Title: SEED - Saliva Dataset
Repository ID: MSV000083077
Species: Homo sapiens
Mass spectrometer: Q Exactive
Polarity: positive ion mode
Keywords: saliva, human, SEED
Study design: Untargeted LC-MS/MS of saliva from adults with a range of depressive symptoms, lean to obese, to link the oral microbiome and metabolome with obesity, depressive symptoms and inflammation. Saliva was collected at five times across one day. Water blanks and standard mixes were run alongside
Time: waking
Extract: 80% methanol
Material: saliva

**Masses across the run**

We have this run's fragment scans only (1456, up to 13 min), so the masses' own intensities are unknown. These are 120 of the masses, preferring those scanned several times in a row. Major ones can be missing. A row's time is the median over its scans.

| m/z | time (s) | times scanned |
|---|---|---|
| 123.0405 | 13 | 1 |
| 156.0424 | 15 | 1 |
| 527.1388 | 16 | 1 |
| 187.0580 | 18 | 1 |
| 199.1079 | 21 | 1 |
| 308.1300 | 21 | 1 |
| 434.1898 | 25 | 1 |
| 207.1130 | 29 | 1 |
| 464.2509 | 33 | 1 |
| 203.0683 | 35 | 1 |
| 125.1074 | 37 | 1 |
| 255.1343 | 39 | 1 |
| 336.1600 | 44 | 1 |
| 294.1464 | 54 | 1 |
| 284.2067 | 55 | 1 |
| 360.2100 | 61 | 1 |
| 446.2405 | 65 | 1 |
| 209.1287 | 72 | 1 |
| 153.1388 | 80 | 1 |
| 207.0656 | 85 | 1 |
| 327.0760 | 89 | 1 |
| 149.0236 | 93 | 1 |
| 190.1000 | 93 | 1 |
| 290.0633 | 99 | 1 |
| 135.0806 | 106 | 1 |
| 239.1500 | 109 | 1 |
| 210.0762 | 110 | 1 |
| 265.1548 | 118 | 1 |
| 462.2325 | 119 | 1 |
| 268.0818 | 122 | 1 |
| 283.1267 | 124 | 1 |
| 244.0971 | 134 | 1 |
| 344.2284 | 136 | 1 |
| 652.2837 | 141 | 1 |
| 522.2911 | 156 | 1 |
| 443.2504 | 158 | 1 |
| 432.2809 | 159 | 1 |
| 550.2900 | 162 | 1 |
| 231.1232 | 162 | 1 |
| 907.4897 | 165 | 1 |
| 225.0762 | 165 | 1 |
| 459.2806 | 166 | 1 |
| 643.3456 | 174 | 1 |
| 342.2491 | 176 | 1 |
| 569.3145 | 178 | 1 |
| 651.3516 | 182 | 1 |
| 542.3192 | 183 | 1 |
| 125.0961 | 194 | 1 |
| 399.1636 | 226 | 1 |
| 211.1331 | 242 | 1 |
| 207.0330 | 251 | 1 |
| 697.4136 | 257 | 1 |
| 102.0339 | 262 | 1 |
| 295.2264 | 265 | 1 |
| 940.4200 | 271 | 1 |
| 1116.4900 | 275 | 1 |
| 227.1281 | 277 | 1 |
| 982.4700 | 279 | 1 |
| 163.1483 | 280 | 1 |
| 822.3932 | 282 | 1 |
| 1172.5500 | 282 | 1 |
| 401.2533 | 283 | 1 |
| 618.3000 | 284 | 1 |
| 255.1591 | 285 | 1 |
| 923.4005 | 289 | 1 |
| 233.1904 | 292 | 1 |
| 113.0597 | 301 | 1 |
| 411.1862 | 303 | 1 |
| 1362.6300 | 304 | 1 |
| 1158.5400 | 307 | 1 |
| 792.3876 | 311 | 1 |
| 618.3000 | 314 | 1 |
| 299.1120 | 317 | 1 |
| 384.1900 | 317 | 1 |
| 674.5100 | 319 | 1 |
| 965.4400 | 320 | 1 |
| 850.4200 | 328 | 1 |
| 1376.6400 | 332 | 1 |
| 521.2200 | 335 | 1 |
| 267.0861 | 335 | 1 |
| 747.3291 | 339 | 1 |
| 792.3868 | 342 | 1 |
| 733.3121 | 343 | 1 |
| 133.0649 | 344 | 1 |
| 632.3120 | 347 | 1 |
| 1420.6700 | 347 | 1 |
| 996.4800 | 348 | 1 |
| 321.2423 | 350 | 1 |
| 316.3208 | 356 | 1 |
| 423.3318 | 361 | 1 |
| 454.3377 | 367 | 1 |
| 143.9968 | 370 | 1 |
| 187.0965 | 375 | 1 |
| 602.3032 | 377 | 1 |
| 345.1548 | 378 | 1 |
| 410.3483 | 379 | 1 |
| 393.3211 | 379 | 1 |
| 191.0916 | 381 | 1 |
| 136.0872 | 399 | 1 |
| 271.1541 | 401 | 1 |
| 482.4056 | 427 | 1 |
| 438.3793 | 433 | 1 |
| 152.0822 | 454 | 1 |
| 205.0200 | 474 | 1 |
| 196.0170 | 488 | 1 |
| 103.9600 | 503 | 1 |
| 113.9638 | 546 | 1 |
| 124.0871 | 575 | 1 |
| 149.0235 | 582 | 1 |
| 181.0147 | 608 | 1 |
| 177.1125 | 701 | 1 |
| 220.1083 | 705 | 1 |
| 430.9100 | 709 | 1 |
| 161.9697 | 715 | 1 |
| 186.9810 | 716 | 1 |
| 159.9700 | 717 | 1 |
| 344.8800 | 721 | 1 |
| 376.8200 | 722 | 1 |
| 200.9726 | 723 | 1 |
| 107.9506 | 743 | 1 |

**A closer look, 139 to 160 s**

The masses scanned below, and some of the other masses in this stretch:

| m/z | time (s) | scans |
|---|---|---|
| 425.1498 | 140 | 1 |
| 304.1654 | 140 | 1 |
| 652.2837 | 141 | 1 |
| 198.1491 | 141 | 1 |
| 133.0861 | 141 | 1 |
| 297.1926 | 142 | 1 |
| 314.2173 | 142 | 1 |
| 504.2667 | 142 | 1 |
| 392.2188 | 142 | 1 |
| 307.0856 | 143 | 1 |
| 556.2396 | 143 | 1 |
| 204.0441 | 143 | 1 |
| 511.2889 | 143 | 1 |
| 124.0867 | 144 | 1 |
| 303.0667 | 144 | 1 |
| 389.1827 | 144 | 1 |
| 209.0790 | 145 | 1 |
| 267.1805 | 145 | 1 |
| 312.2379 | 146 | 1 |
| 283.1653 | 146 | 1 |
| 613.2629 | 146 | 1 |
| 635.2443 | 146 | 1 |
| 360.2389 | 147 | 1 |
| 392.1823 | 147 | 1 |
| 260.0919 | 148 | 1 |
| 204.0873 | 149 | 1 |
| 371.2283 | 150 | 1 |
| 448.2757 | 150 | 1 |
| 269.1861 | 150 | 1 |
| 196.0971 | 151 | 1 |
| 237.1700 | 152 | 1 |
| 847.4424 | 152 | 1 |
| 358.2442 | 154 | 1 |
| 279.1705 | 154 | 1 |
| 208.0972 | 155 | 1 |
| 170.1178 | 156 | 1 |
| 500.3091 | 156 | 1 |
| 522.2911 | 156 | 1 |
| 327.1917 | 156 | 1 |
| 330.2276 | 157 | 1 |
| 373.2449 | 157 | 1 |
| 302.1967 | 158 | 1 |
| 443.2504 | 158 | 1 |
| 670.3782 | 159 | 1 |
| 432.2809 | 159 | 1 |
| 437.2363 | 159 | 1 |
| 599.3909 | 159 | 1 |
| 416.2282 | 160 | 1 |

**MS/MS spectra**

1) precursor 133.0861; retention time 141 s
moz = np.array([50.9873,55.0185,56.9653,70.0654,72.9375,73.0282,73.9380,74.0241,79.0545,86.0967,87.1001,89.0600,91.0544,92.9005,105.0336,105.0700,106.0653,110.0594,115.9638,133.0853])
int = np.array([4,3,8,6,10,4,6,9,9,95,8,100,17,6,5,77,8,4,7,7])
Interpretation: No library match. No confident formula. By mass alone: 89.0600 C4H9O2+, 74.0241 C2H4NO2+, 70.0654 C4H8N+. Possible markers: 89.0600 (polyethylene glycol unit).

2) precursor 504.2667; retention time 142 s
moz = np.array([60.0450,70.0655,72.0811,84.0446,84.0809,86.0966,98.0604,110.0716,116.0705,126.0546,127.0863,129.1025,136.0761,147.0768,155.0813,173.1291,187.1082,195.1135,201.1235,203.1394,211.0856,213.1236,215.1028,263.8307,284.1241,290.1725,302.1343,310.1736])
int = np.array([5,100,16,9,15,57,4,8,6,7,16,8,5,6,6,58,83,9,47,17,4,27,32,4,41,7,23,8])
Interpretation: C21H38N5O9+; most likely C21H37N5O9 as [M+H]+. No structure assigned. (p = 0.97). Likely class: Carboxylic acids and derivatives.
Peaks:
60.0450 = C2H6NO+
70.0655 = C4H8N+
72.0811 = C4H10N+
84.0446 = C4H6NO+
84.0809 = C5H10N+
86.0966 = C5H12N+
98.0604 = C5H8NO+
110.0716 = C5H8N3+
116.0705 = C5H10NO2+
126.0546 = C6H8NO2+
127.0863 = C6H11N2O+
129.1025 = C6H13N2O+
136.0761 = C8H10NO+
147.0768 = C5H11N2O3+
155.0813 = C7H11N2O2+
173.1291 = C8H17N2O2+
187.1082 = C8H15N2O3+
195.1135 = C10H15N2O2+
201.1235 = C9H17N2O3+
203.1394 = C9H19N2O3+
213.1236 = C10H17N2O3+
215.1028 = C9H15N2O4+
284.1241 = C12H18N3O5+
290.1725 = C12H24N3O5+
302.1343 = C12H20N3O6+

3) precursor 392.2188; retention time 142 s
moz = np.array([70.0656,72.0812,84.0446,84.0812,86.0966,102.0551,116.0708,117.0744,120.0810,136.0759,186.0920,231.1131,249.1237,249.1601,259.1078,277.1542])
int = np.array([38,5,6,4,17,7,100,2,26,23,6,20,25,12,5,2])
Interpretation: [M+H]+ of C20H29N3O5; a weak lead is Tyr-Ile-Pro, CCC(C)C(NC(=O)C(N)Cc1ccc(O)cc1)C(=O)N1CCCC1C(=O)O or something close to it. (p = 0.51). Likely class: Carboxylic acids and derivatives.
Peaks:
70.0656 = C4H8N+
72.0812 = C4H10N+
84.0446 = C4H6NO+
86.0966 = C5H12N+
102.0551 = C4H8NO2+
116.0708 = C5H10NO2+
120.0810 = C8H10N+
136.0759 = C8H10NO+
186.0920 = C12H12NO+
231.1131 = C13H15N2O2+ (C7H15NO3 lost)
249.1237 = C13H17N2O3+ (C7H13NO2 lost)
249.1601 = C14H21N2O2+ (C6H9NO3 lost)
259.1078 = C14H15N2O3+ (C6H15NO2 lost)

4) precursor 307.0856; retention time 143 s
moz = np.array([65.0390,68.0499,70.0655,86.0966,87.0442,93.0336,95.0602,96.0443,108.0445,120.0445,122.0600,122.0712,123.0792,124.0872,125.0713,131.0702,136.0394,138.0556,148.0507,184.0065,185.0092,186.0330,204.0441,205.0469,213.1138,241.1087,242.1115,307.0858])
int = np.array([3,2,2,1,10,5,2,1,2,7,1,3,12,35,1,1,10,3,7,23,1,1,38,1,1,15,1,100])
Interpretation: Likely Cc1cc(C)nc(NS(=O)(=O)c2ccc(NC=O)cc2)n1 (C13H14N4O3S, [M+H]+). (p = 0.73). Likely class: Benzene and substituted derivatives.
Candidates for C13H14N4O3S [M+H]+, with the chance of each:
Cc1cc(C)nc(NS(=O)(=O)c2ccc(NC=O)cc2)n1: 73%
something else: 27%
Peaks:
65.0390 = C5H5+
68.0499 = C4H6N+
70.0655 = C4H8N+
87.0442 = C4H7O2+
93.0336 = C6H5O+
95.0602 = C5H7N2+
108.0445 = C6H6NO+ (C7H9N3O2S lost)
120.0445 = C7H6NO+ (piece *c1ccc(NC=O)cc1)
122.0712 = C6H8N3+ (piece *Nc1nc(C)cc(C)n1)
123.0792 = C6H9N3+•
124.0872 = C6H10N3+ (piece *Nc1nc(C)cc(C)n1)
136.0394 = C7H6NO2+ (C6H9N3OS lost)
138.0556 = C7H8NO2+ (C6H7N3OS lost)
148.0507 = C7H6N3O+ (C6H9NO2S lost)
184.0065 = C7H6NO3S+ (piece *S(=O)(=O)c1ccc(NC=O)cc1)
204.0441 = C6H10N3O3S+ (C7H5N lost)
241.1087 = C13H13N4O+ (H2O2S lost)
307.0858 = C13H15N4O3S+ precursor

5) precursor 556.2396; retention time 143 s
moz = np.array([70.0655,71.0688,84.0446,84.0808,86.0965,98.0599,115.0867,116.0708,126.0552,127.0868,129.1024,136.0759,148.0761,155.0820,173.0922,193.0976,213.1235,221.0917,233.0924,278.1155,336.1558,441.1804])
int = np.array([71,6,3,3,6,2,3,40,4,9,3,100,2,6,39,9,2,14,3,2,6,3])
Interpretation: C27H34N5O8+; most likely C27H33N5O8 as [M+H]+. No structure assigned. (p = 0.97). Likely class: Polypeptides.
Candidates for C27H33N5O8 [M+H]+, with the chance of each:
NC(Cc1ccc(O)cc1)C(=O)NCC(=O)NC(Cc1ccc(O)cc1)C(=O)NCC(=O)N1CCCC1C(=O)O (in silico): 5%
NCC(=O)NC(Cc1ccc(O)cc1)C(=O)NC(Cc1ccc(O)cc1)C(=O)N1CCCC1C(=O)NCC(=O)O: 5%
something else: 90%
Peaks:
70.0655 = C4H8N+
86.0965 = C5H12N+
116.0708 = C5H10NO2+
127.0868 = C6H11N2O+
136.0759 = C8H10NO+
155.0820 = C7H11N2O2+
173.0922 = C7H13N2O3+
193.0976 = C10H13N2O2+
221.0917 = C11H13N2O3+
336.1558 = C16H22N3O5+

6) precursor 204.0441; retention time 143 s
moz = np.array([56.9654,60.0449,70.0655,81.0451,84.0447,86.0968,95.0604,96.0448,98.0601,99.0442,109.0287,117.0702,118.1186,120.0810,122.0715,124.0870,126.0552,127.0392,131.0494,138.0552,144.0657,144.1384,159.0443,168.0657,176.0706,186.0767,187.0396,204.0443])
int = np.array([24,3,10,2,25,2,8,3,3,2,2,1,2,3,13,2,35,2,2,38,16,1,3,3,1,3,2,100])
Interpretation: Ion formula probably C6H10N3O3S+. Another ion of the same compound would help confirm this. (p = 0.90).
Peaks:
60.0449 = C2H6NO+ (C4H4N2O2S lost)
70.0655 = C4H8N+ (C2H2N2O3S lost)
81.0451 = C4H5N2+ (C2H5NO3S lost)
84.0447 = C4H6NO+ (C2H4N2O2S lost)
95.0604 = C5H7N2+ (CH3NO3S lost)
96.0448 = C5H6NO+ (CH4N2O2S lost)
98.0601 = C5H8NO+ (CH2N2O2S lost)
99.0442 = C5H7O2+ (CH3N3OS lost)
122.0715 = C6H8N3+ (H2O3S lost)
124.0870 = C6H10N3+ (SO3 lost)
126.0552 = C6H8NO2+ (H2N2OS lost)
144.0657 = C6H10NO3+ (N2S lost)
204.0443 = C6H10N3O3S+ precursor

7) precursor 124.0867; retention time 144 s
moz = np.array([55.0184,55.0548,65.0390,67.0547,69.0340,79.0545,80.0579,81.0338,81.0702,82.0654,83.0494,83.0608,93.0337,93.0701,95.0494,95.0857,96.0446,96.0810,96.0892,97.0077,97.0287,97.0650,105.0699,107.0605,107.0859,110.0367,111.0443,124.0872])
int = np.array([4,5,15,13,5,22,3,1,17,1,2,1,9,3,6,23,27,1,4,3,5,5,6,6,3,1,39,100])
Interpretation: Ion formula probably C6H10N3+.

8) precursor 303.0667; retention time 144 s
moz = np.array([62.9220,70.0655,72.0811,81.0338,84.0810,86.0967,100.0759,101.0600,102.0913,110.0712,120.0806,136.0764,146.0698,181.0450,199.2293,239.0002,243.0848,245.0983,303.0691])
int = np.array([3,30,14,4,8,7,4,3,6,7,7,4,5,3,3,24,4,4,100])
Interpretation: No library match. No confident formula. By mass alone: 136.0764 C8H10NO+, 110.0712 C5H8N3+, 102.0913 C5H12NO+, 101.0600 C5H9O2+, 100.0759 C5H10NO+, 86.0967 C5H12N+, 84.0810 C5H10N+, 81.0338 C5H5O+, 72.0811 C4H10N+, 70.0655 C4H8N+. Possible markers: 110.0712 (histidine immonium), 86.0967 (leucine or isoleucine immonium), 84.0810 (lysine or pipecolate immonium).

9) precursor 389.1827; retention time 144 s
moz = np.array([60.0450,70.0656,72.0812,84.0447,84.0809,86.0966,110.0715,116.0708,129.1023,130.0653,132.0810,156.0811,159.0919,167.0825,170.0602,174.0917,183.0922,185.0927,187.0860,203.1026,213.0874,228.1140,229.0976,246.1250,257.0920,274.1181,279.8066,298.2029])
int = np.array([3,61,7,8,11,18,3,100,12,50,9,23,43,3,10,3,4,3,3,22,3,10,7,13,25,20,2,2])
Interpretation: [M+H]+ of C19H24N4O5; probably NC(Cc1c[nH]c2ccccc12)C(=O)NC(CO)C(=O)N1CCCC1C(=O)O or a near isomer. (p = 0.75). Likely class: Carboxylic acids and derivatives.
Peaks:
70.0656 = C4H8N+
72.0812 = C4H10N+
84.0447 = C4H6NO+
84.0809 = C5H10N+
86.0966 = C5H12N+
116.0708 = C5H10NO2+
129.1023 = C6H13N2O+
130.0653 = C9H8N+
132.0810 = C9H10N+
156.0811 = C11H10N+
159.0919 = C10H11N2+
170.0602 = C11H8NO+
203.1026 = C8H15N2O4+ (C11H10N2O lost)
228.1140 = C13H14N3O+ (C6H11NO4 lost)
229.0976 = C13H13N2O2+ (C6H12N2O3 lost)
246.1250 = C13H16N3O2+ (C6H9NO3 lost)
257.0920 = C14H13N2O3+ (C5H12N2O2 lost)
274.1181 = C14H16N3O3+ (C5H9NO2 lost)

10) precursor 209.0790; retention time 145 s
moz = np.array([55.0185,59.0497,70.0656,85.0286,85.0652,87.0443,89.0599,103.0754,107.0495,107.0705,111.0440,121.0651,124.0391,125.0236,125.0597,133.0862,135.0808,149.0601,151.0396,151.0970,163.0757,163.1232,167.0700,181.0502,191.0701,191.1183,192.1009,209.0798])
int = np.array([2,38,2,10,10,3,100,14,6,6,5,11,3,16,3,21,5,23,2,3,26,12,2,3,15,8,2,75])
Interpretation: Ion formula probably C9H14NaO4+. The call may need more than this one scan. (p = 0.55).
Peaks:
59.0497 = C3H7O+ (C6H7NaO3 lost)
85.0286 = C4H5O2+ (C5H9NaO2 lost)
85.0652 = C5H9O+ (C4H5NaO3 lost)
89.0599 = C4H9O2+ (C5H5NaO2 lost)
103.0754 = C5H11O2+ (C4H3NaO2 lost)
107.0495 = C7H7O+
107.0705 = C4H11O3+ (C5H3NaO lost)
111.0440 = C6H7O2+ (C3H7NaO2 lost)
121.0651 = C8H9O+
125.0236 = C6H5O3+
133.0862 = C6H13O3+ (C3HNaO lost)
135.0808 = C9H11O+
149.0601 = C9H9O2+
209.0798 = C9H14NaO4+ precursor

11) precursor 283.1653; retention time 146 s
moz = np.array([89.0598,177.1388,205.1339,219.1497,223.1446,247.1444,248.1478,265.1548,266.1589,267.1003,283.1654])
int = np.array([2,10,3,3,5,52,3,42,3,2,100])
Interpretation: C14H23N2O4+; most likely C14H22N2O4 as [M+H]+. No structure assigned. (p = 0.86).
Peaks:
177.1388 = C11H17N2+ (C3H6O4 lost)
205.1339 = C12H17N2O+ (C2H6O3 lost)
219.1497 = C13H19N2O+ (CH2O2 + H2O lost)
223.1446 = C12H19N2O2+ (C2H4O2 lost)
247.1444 = C14H19N2O2+ (2 H2O lost)
265.1548 = C14H21N2O3+ (H2O lost)
283.1654 = C14H23N2O4+ precursor

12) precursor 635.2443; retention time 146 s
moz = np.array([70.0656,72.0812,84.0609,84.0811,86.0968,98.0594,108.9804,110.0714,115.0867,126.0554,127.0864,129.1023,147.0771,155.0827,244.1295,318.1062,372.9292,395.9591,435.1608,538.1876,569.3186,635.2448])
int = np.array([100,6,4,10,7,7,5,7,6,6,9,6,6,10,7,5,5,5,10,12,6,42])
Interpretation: C29H36N6NaO9+; most likely C29H36N6O9 as [M+Na]+. No structure assigned. (p = 0.90). Likely class: Polypeptides. Another ion of the same compound would help confirm this.
Peaks:
70.0656 = C4H8N+
72.0812 = C4H10N+
84.0811 = C5H10N+
86.0968 = C5H12N+
98.0594 = C5H8NO+
110.0714 = C5H8N3+
115.0867 = C5H11N2O+
126.0554 = C6H8NO2+
127.0864 = C6H11N2O+
129.1023 = C6H13N2O+
147.0771 = C5H11N2O3+
244.1295 = C10H18N3O4+
318.1062 = C13H17N3NaO5+
435.1608 = C16H24N6NaO7+
635.2448 = C29H36N6NaO9+ precursor

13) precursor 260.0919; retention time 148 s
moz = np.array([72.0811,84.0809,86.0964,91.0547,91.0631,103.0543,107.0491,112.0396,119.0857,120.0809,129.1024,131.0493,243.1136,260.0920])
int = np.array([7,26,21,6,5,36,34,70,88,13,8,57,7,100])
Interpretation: C14H14NO4+; most likely C14H13NO4 as [M+H]+. No structure assigned. (p = 0.94).
Candidates for C14H13NO4 [M+H]+, with the chance of each:
2-(furan-2-carbonylamino)-3-phenylpropanoic acid, O=C(NC(Cc1ccccc1)C(=O)O)c1ccco1: 15%
something else: 85%
Peaks:
91.0547 = C7H7+ (C7H7NO4 lost)
103.0543 = C8H7+ (C6H7NO4 lost)
107.0491 = C7H7O+ (C7H7NO3 lost)
112.0396 = C5H6NO2+ (C9H8O2 lost)
119.0857 = C9H11+ (C5H3NO4 lost)
120.0809 = C8H10N+ (C6H4O4 lost)
131.0493 = C9H7O+ (C5H7NO3 lost)
260.0920 = C14H14NO4+ precursor

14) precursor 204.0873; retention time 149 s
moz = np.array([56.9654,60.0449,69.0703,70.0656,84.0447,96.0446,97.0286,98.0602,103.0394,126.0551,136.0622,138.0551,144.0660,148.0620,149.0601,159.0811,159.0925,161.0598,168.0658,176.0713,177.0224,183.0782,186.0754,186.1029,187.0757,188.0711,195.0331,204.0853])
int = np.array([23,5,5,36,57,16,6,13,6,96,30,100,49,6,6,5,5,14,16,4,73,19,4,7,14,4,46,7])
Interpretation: The ion is C8H14NO5+. (p = 1.00).
Candidates, with the chance of each:
N-acetylglucosamine, CC(=O)NC1C(O)OC(CO)C(O)C1O as [M+H-H2O]+: 15%
N-Acetyl-D-Mannosamine, CC(=O)NC(C=O)C(O)C(O)C(O)CO as [M+H-H2O]+: 9%
2-Acetamidoglucal, CC(=O)NC1=COC(CO)C(O)C1O as [M+H]+: 6%
CC(=O)NC1C(O)C(O)OC(CO)C1O as [M+H-H2O]+: 4%
something else: 66%
Peaks:
60.0449 = C2H6NO+ (C6H8O4 lost)
69.0703 = C5H9+ (C3H5NO5 lost)
70.0656 = C4H8N+ (C4H6O5 lost)
84.0447 = C4H6NO+ (C4H8O4 lost)
96.0446 = C5H6NO+ (C3H8O4 lost)
97.0286 = C5H5O2+ (C3H9NO3 lost)
98.0602 = C5H8NO+ (C3H6O4 lost)
103.0394 = C4H7O3+ (C4H7NO2 lost)
126.0551 = C6H8NO2+ (C2H6O3 lost)
138.0551 = C7H8NO2+
144.0660 = C6H10NO3+ (C2H4O2 lost)
168.0658 = C8H10NO3+ (2 H2O lost)
204.0853 = C8H14NO5+ precursor

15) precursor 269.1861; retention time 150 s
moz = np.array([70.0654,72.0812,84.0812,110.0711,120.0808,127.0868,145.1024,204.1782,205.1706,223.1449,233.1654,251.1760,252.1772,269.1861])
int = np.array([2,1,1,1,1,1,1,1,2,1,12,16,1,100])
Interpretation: The ion is C14H25N2O3+. (p = 0.96).
Peaks:
70.0654 = C4H8N+ (C10H17NO3 lost)
120.0808 = C8H10N+ (C6H15NO3 lost)
127.0868 = C6H11N2O+ (C8H14O2 lost)
205.1706 = C13H21N2+ (CH2O2 + H2O lost)
233.1654 = C14H21N2O+ (2 H2O lost)
251.1760 = C14H23N2O2+ (H2O lost)
269.1861 = C14H25N2O3+ precursor

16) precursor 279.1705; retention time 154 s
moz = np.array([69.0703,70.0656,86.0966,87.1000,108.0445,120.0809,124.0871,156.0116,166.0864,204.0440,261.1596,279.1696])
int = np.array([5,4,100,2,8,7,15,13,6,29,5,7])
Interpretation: C15H23N2O3+; most likely C15H22N2O3 as [M+H]+. No structure assigned. (p = 0.98). Likely class: Carboxylic acids and derivatives.
Candidates for C15H22N2O3 [M+H]+, with the chance of each:
H-Ile-Phe, CCC(C)C(N)C(=O)NC(Cc1ccccc1)C(=O)O: 16%
H-Leu-Phe-OH, CC(C)CC(N)C(=O)NC(Cc1ccccc1)C(=O)O: 12%
something else: 72%
Peaks:
69.0703 = C5H9+
86.0966 = C5H12N+ (C10H11NO3 lost)
108.0445 = C6H6NO+ (C9H17NO2 lost)
120.0809 = C8H10N+ (C7H13NO3 lost)
166.0864 = C9H12NO2+ (C6H11NO lost)
261.1596 = C15H21N2O2+ (H2O lost)
279.1696 = C15H23N2O3+ precursor

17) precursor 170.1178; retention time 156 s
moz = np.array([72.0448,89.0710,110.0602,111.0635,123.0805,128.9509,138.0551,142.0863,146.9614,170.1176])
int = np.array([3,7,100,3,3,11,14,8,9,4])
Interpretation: The ion is C9H16NO2+. (p = 0.94).
Peaks:
110.0602 = C6H8NO+ (C3H8O lost)
142.0863 = C7H12NO2+ (C2H4 lost)
170.1176 = C9H16NO2+ precursor

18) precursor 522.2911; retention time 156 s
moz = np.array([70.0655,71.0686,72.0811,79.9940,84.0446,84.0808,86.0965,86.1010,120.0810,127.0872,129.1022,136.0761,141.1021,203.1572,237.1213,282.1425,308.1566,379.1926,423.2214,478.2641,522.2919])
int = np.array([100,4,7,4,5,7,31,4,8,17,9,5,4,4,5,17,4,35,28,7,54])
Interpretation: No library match. No confident formula. By mass alone: 136.0761 C8H10NO+, 129.1022 C6H13N2O+, 127.0872 C6H11N2O+, 120.0810 C8H10N+, 86.0965 C5H12N+, 84.0808 C5H10N+, 72.0811 C4H10N+, 70.0655 C4H8N+. Possible markers: 86.0965 (leucine or isoleucine immonium), 70.0655 (proline immonium).

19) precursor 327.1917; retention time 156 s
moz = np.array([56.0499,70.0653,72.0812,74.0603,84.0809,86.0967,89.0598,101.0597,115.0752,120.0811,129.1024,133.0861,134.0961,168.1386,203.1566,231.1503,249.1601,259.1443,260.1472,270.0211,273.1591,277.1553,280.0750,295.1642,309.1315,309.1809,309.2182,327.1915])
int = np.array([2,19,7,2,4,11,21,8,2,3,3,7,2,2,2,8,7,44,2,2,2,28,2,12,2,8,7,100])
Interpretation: Ion formula probably C16H27N2O5+. (p = 0.83).
Peaks:
56.0499 = C3H6N+
70.0653 = C4H8N+
72.0812 = C4H10N+
74.0603 = C3H8NO+
84.0809 = C5H10N+
86.0967 = C5H12N+
89.0598 = C4H9O2+
101.0597 = C5H9O2+
120.0811 = C8H10N+
129.1024 = C6H13N2O+ (C10H14O4 lost)
133.0861 = C6H13O3+ (C10H14N2O2 lost)
168.1386 = C10H18NO+ (C6H9NO4 lost)
231.1503 = C14H19N2O+
249.1601 = C14H21N2O2+ (C2H6O3 lost)
259.1443 = C15H19N2O2+
277.1553 = C15H21N2O3+
309.1809 = C16H25N2O4+ (H2O lost)
327.1915 = C16H27N2O5+ precursor

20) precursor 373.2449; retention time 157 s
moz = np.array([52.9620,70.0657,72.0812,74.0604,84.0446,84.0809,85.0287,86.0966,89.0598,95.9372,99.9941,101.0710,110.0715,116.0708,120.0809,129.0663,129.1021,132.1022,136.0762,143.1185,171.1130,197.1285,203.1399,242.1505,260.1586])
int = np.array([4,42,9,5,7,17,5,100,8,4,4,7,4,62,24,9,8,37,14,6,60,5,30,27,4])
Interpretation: C17H33N4O5+; most likely C17H32N4O5 as [M+H]+. No structure assigned. (p = 0.93).
Peaks:
70.0657 = C4H8N+
72.0812 = C4H10N+
74.0604 = C3H8NO+
84.0446 = C4H6NO+
84.0809 = C5H10N+
85.0287 = C4H5O2+
86.0966 = C5H12N+
101.0710 = C4H9N2O+
110.0715 = C5H8N3+
116.0708 = C5H10NO2+
120.0809 = C8H10N+
129.0663 = C5H9N2O2+
129.1021 = C6H13N2O+
132.1022 = C6H14NO2+
136.0762 = C8H10NO+
143.1185 = C7H15N2O+
171.1130 = C8H15N2O2+
197.1285 = C10H17N2O2+ (C7H16N2O3 lost)
203.1399 = C9H19N2O3+ (C8H14N2O2 lost)
242.1505 = C11H20N3O3+ (C6H13NO2 lost)

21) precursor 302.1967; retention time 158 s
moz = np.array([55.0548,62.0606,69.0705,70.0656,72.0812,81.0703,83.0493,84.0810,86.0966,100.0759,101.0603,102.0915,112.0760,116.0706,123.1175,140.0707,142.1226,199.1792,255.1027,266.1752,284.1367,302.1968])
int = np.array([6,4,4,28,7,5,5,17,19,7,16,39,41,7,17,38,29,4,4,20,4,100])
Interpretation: The ion is C15H28NO5+. (p = 0.99).
Peaks:
55.0548 = C4H7+
62.0606 = C2H8NO+
69.0705 = C5H9+
70.0656 = C4H8N+
72.0812 = C4H10N+
81.0703 = C6H9+
83.0493 = C5H7O+
84.0810 = C5H10N+
86.0966 = C5H12N+
100.0759 = C5H10NO+
101.0603 = C5H9O2+
102.0915 = C5H12NO+
112.0760 = C6H10NO+ (C9H18O4 lost)
116.0706 = C5H10NO2+ (C10H18O3 lost)
123.1175 = C9H15+ (C6H13NO5 lost)
140.0707 = C7H10NO2+ (C8H18O3 lost)
142.1226 = C8H16NO+ (C7H12O4 lost)
266.1752 = C15H24NO3+ (2 H2O lost)
302.1968 = C15H28NO5+ precursor

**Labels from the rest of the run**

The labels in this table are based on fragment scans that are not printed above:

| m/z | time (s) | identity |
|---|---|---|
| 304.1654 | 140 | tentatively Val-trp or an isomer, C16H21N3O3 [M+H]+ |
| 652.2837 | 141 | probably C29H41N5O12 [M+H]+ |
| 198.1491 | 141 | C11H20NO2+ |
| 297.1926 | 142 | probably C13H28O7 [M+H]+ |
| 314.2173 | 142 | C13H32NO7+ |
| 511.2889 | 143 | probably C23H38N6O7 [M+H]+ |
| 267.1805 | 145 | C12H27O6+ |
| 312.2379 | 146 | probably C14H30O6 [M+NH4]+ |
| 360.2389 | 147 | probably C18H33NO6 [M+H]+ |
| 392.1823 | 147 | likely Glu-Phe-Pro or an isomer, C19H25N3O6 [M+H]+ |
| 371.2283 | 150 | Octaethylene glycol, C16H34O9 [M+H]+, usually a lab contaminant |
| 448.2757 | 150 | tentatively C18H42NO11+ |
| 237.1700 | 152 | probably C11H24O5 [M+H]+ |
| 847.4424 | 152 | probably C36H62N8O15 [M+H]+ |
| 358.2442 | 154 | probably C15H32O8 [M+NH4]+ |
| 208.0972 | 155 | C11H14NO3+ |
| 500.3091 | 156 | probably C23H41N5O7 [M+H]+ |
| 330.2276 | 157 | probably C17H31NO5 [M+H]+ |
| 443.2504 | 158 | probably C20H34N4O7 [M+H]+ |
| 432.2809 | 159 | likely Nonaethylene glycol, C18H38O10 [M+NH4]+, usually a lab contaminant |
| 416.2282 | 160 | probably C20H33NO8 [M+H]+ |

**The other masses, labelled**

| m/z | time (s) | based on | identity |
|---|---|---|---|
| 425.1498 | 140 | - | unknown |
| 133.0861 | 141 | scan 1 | unknown |
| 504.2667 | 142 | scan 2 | probably C21H37N5O9 [M+H]+ |
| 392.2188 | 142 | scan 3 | tentatively Tyr-Ile-Pro or an isomer, C20H29N3O5 [M+H]+ |
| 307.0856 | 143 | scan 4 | likely Cc1cc(C)nc(NS(=O)(=O)c2ccc(NC=O)cc2)n1, C13H14N4O3S [M+H]+ |
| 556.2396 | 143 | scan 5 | probably C27H33N5O8 [M+H]+ |
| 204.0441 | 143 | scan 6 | tentatively C6H10N3O3S+ |
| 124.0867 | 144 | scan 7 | tentatively C6H10N3+ |
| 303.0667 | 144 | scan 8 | unknown |
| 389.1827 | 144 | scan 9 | likely NC(Cc1c[nH]c2ccccc12)C(=O)NC(CO)C(=O)N1CCCC1C(=O)O or an isomer, C19H24N4O5 [M+H]+ |
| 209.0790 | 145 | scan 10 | tentatively C9H14NaO4+ |
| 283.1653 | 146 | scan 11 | probably C14H22N2O4 [M+H]+ |
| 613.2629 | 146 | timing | probably [M+H]+ of the molecule that gives 635.2443 (C29H36N6O9) |
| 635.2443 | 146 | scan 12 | probably C29H36N6O9 [M+Na]+ |
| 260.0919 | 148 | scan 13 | probably C14H13NO4 [M+H]+ |
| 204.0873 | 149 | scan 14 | C8H14NO5+ |
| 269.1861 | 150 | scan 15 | C14H25N2O3+ |
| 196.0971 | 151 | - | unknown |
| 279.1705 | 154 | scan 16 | probably C15H22N2O3 [M+H]+ |
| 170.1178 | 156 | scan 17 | C9H16NO2+ |
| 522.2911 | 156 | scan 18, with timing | probably [M+Na]+ of the molecule that gives 500.3091 (C23H41N5O7) |
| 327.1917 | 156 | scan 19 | tentatively C16H27N2O5+ |
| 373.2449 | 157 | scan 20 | probably C17H32N4O5 [M+H]+ |
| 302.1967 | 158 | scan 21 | C15H28NO5+ |
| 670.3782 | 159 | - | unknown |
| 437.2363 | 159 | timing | probably [M+Na]+ of the molecule that gives 432.2809 (likely Nonaethylene glycol), usually a lab contaminant |
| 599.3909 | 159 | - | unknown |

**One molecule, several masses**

- At 146 s, 2 masses probably come from one molecule, C29H36N6O9: 635.2443 [M+Na]+ and 613.2629 [M+H]+.
- At 156 s, 2 masses probably come from one molecule, C23H41N5O7: 500.3091 [M+H]+ and 522.2911 [M+Na]+.
- At 159 s, 2 masses probably come from one molecule, likely Nonaethylene glycol (C18H38O10), usually a lab contaminant: 432.2809 [M+NH4]+ and 437.2363 [M+Na]+.